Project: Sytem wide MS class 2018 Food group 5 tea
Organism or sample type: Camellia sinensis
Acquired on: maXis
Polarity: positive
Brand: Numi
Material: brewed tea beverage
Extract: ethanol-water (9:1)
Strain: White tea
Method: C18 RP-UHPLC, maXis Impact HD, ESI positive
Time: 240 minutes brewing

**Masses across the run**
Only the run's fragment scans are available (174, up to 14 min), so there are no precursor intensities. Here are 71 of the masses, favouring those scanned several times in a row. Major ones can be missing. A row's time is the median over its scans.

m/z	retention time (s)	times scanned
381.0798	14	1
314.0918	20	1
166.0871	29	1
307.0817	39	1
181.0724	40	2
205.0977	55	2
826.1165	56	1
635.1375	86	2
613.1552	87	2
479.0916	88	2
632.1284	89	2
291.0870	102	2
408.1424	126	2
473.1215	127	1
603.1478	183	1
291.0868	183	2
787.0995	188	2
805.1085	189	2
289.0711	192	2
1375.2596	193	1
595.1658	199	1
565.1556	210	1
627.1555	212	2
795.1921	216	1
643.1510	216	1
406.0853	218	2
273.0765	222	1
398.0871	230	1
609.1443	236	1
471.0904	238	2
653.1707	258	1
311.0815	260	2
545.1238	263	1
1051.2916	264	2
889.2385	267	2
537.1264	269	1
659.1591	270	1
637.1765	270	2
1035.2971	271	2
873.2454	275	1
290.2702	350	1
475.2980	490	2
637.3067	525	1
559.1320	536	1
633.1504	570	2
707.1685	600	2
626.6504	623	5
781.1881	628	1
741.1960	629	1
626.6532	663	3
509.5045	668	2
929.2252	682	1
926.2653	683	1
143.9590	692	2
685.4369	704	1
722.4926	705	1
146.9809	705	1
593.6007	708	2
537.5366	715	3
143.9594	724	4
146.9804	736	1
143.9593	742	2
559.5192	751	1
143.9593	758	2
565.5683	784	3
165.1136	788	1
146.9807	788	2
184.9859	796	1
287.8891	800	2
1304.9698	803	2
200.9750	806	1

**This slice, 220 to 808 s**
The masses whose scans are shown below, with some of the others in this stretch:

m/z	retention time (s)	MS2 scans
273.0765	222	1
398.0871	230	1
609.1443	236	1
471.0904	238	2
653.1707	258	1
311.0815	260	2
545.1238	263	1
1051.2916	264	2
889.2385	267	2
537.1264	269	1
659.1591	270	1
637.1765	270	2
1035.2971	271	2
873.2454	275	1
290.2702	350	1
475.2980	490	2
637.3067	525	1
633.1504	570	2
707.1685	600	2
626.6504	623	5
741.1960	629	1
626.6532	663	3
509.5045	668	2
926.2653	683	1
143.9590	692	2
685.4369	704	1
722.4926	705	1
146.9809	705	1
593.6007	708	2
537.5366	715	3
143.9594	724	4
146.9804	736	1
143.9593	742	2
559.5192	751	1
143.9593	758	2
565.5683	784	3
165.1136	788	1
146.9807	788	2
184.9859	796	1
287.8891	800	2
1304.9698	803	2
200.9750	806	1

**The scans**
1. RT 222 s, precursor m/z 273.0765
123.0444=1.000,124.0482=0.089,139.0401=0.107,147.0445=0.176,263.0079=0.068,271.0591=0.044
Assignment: Assigned ions: 147.0445 C9H7O2+, 139.0401 C7H7O3+, 123.0444 C7H7O2+. Likely formula C15H12O5 ([M+H]+, ion C15H13O5+). (p = 0.91)

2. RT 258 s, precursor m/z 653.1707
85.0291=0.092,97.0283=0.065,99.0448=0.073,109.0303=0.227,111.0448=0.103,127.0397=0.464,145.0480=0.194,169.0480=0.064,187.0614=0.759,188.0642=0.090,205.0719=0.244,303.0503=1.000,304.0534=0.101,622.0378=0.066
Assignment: Peaks explained: 303.0503 C15H11O7+, 205.0719 C8H13O6+, 187.0614 C8H11O5+, 127.0397 C6H7O3+. Likely formula C29H32O17 ([M+H]+, ion C29H33O17+). (p = 0.98). Class: Flavonoids.
Possible structures for C29H32O17 [M+H]+ (probability):
- CC(=O)OCC1OC(OC2C(C)OC(Oc3c(-c4ccc(O)c(O)c4)oc4cc(O)cc(O)c4c3=O)C(O)C2O)C(O)C(O)C1O: 11%
- other: 89%

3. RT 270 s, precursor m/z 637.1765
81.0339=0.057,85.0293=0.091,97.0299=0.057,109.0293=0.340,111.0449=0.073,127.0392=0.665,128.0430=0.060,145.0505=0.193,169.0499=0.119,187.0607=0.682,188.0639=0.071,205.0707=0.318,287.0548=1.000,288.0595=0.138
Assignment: Peaks explained: 287.0548 C15H11O6+, 187.0607 C8H11O5+, 127.0392 C6H7O3+. Ion formula C29H33O16+; adduct and structure open. (p = 0.98)

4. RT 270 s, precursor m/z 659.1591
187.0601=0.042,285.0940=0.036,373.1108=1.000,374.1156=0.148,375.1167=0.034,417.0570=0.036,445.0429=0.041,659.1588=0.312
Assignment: Assigned ions: 373.1108 C14H22NaO10+, 187.0601 C8H11O5+. Tentatively CC(=O)OC1C(O)C(CO)OC(Oc2c(-c3ccc(O)cc3)oc3cc(O)cc(O)c3c2=O)C1OC1OC(C)C(O)C(O)C1O or a related isomer (C29H32O16, [M+Na]+). (p = 0.52) Class: Flavonoids.

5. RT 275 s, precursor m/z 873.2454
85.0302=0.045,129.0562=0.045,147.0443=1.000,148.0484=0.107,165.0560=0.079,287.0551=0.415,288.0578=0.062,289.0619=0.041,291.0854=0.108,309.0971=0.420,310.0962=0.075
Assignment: Fragments: 309.0971 C15H17O7+, 291.0854 C15H15O6+, 287.0551 C15H11O6+, 165.0560 C9H9O3+, 147.0443 C9H7O2+. [M+H]+ of camellikaempferoside A (C41H44O21); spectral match. CC1OC(OCC2OC(Oc3c(-c4ccc(O)cc4)oc4cc(O)cc(O)c4c3=O)C(OC(=O)C=Cc3ccc(O)cc3)C(OC3OCC(O)C(O)C3O)C2O)C(O)C(O)C1O No standard was run, so an isomer is possible.

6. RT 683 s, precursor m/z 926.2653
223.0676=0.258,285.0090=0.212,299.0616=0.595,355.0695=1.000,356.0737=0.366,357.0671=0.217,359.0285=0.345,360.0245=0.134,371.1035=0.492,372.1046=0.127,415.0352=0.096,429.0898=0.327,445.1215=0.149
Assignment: Reads as siloxane background ion. (p = 0.95)

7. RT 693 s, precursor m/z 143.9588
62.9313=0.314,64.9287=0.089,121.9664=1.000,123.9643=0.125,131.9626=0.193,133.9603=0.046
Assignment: Reads as inorganic or metal-containing ion. (p = 0.80)

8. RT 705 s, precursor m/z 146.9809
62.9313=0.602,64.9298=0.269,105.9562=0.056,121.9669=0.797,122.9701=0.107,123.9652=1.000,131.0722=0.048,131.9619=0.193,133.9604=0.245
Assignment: Reads as inorganic or metal-containing ion. (p = 0.80)

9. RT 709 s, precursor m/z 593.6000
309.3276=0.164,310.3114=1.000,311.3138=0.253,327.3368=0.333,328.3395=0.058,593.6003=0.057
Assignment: Assigned ions: 327.3368 C20H43N2O+, 310.3114 C20H40NO+. [M+H]+ of C38H76N2O2; probably CCCCCCCCCCCCCCCCCC(=O)NCCNC(=O)CCCCCCCCCCCCCCCCC or a near isomer. (p = 0.75) Class: Fatty Acyls.

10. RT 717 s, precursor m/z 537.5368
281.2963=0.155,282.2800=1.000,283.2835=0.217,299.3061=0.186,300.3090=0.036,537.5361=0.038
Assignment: Assigned ions: 299.3061 C18H39N2O+, 282.2800 C18H36NO+. Tentatively N-[2-(hexadecanoylamino)ethyl]hexadecanamide, CCCCCCCCCCCCCCCC(=O)NCCNC(=O)CCCCCCCCCCCCCCC or a related isomer (C34H68N2O2, [M+H]+). (p = 0.68) Class: Fatty Acyls.

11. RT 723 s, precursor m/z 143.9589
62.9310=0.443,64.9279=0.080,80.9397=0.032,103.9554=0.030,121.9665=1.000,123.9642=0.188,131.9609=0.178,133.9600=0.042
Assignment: Reads as inorganic or metal-containing ion. (p = 0.80)

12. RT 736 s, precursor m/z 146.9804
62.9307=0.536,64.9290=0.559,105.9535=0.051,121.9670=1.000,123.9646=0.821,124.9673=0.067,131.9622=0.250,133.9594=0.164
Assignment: Reads as inorganic or metal-containing ion. (p = 0.80)

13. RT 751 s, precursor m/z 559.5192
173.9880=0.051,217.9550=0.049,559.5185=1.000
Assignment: Reads as inorganic or metal-containing ion. A better scan would help confirm this. (p = 0.76)

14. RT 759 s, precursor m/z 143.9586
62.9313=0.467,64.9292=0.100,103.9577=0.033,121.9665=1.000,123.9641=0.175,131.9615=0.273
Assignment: Reads as inorganic or metal-containing ion. (p = 0.80)

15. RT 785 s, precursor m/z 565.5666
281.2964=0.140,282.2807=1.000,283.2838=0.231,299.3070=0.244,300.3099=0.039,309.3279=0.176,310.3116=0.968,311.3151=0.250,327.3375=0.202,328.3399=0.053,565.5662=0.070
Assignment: Assigned ions: 327.3375 C20H43N2O+, 310.3116 C20H40NO+, 299.3070 C18H39N2O+, 282.2807 C18H36NO+. [M+H]+ of C36H72N2O2; probably N-[2-(hexadecanoylamino)ethyl]octadecanamide, CCCCCCCCCCCCCCCCCC(=O)NCCNC(=O)CCCCCCCCCCCCCCC or a near isomer. (p = 0.73) Class: Fatty Acyls.

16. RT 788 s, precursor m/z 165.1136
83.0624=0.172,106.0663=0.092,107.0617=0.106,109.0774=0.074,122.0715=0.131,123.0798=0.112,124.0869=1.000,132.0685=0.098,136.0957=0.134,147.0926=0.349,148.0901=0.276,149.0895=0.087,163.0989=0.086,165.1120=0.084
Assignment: Peaks explained: 124.0869 C6H10N3+, 122.0715 C6H8N3+, 107.0617 C6H7N2+. Best ion formula, uncertain: C8H13N4+. (p = 0.81)

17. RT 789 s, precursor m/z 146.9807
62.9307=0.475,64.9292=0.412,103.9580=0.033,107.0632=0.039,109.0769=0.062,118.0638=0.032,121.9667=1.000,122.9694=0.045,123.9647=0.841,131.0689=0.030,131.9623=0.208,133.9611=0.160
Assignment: Reads as inorganic or metal-containing ion. (p = 0.80)

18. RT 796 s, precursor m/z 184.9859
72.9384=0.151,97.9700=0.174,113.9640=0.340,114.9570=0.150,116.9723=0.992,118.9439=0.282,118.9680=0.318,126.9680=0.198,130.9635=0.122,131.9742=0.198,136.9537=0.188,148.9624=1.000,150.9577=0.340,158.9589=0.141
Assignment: Reads as inorganic or metal-containing ion. (p = 0.80)

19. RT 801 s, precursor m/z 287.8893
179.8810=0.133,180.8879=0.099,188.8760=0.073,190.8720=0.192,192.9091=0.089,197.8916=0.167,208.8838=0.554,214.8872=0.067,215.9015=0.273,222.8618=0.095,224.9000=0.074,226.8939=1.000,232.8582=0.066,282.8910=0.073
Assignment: Reads as inorganic or metal-containing ion. (p = 0.80)

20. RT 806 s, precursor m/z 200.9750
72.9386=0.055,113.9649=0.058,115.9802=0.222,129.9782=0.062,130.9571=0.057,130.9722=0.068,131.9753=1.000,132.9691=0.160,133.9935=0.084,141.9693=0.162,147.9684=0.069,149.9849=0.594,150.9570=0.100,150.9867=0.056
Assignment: Reads as inorganic or metal-containing ion. (p = 0.80)

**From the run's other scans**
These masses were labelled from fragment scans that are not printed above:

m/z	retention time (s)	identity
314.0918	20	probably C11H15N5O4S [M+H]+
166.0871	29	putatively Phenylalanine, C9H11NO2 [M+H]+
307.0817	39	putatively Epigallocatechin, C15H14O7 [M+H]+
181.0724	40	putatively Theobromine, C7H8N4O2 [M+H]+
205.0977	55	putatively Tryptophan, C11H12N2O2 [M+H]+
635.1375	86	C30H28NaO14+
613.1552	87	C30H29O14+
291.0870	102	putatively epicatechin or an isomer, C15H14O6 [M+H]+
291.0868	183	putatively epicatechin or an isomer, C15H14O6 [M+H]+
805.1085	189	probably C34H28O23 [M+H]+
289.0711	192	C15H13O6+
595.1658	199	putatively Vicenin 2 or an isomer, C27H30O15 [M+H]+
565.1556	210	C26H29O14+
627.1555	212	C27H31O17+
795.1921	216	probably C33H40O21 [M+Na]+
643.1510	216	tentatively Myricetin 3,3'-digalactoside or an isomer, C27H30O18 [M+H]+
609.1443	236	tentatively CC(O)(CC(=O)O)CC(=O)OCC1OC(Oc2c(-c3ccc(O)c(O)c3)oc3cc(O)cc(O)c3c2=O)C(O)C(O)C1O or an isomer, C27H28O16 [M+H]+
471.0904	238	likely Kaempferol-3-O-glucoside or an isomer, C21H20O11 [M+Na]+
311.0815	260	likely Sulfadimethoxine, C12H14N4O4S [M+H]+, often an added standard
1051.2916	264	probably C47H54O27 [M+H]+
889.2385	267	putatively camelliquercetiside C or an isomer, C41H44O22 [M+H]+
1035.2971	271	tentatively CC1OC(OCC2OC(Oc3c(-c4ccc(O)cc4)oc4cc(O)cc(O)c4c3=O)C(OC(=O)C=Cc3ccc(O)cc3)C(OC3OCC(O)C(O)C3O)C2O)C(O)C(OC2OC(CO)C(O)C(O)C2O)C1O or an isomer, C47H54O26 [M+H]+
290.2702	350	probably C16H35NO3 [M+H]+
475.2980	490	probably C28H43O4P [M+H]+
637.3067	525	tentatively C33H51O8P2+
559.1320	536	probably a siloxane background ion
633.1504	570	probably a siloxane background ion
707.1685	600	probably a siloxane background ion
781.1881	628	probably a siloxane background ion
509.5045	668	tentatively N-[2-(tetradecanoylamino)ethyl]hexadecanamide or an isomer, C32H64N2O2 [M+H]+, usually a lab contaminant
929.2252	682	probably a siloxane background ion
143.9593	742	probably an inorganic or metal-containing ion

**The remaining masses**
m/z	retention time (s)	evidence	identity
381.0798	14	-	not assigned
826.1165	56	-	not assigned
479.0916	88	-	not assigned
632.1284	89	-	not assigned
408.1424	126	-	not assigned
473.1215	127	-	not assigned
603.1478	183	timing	probably [2M+Na]+ of the molecule that gives 291.0868 (putatively epicatechin or an isomer)
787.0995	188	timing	probably [M+H-H2O]+ of the molecule that gives 805.1085 (C34H28O23)
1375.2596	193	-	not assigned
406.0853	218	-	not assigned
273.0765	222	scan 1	probably C15H12O5 [M+H]+
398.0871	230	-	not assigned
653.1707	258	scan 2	probably C29H32O17 [M+H]+
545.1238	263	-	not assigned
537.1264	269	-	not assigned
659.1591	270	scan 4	tentatively CC(=O)OC1C(O)C(CO)OC(Oc2c(-c3ccc(O)cc3)oc3cc(O)cc(O)c3c2=O)C1OC1OC(C)C(O)C(O)C1O or an isomer, C29H32O16 [M+Na]+
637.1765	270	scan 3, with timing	probably [M+H]+ of the molecule that gives 659.1591 (C29H32O16)
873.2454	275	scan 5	putatively camellikaempferoside A or an isomer, C41H44O21 [M+H]+
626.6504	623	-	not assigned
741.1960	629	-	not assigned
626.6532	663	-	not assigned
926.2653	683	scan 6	probably a siloxane background ion
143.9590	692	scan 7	probably an inorganic or metal-containing ion
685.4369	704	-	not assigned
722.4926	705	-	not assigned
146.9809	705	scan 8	probably an inorganic or metal-containing ion
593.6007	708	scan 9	likely CCCCCCCCCCCCCCCCCC(=O)NCCNC(=O)CCCCCCCCCCCCCCCCC or an isomer, C38H76N2O2 [M+H]+, usually a lab contaminant
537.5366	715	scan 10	tentatively N-[2-(hexadecanoylamino)ethyl]hexadecanamide or an isomer, C34H68N2O2 [M+H]+, usually a lab contaminant
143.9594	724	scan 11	probably an inorganic or metal-containing ion
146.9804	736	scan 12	probably an inorganic or metal-containing ion
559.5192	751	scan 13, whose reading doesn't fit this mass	not assigned
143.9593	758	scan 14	probably an inorganic or metal-containing ion
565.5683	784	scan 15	likely N-[2-(hexadecanoylamino)ethyl]octadecanamide or an isomer, C36H72N2O2 [M+H]+, usually a lab contaminant
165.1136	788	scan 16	tentatively C8H13N4+
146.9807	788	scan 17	probably an inorganic or metal-containing ion
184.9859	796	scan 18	probably an inorganic or metal-containing ion
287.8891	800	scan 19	probably an inorganic or metal-containing ion
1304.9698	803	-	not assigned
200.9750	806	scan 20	probably an inorganic or metal-containing ion

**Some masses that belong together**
- At 183 s, 2 masses probably come from one molecule, putatively epicatechin or an isomer (C15H14O6): 291.0868 [M+H]+ and 603.1478 [2M+Na]+.
- At 189 s, 2 masses probably come from one molecule, C34H28O23: 805.1085 [M+H]+ and 787.0995 [M+H-H2O]+.
- At 270 s, 2 masses probably come from one molecule, tentatively CC(=O)OC1C(O)C(CO)OC(Oc2c(-c3ccc(O)cc3)oc3cc(O)cc(O)c3c2=O)C1OC1OC(C)C(O)C(O)C1O or an isomer (C29H32O16): 659.1591 [M+Na]+ and 637.1765 [M+H]+.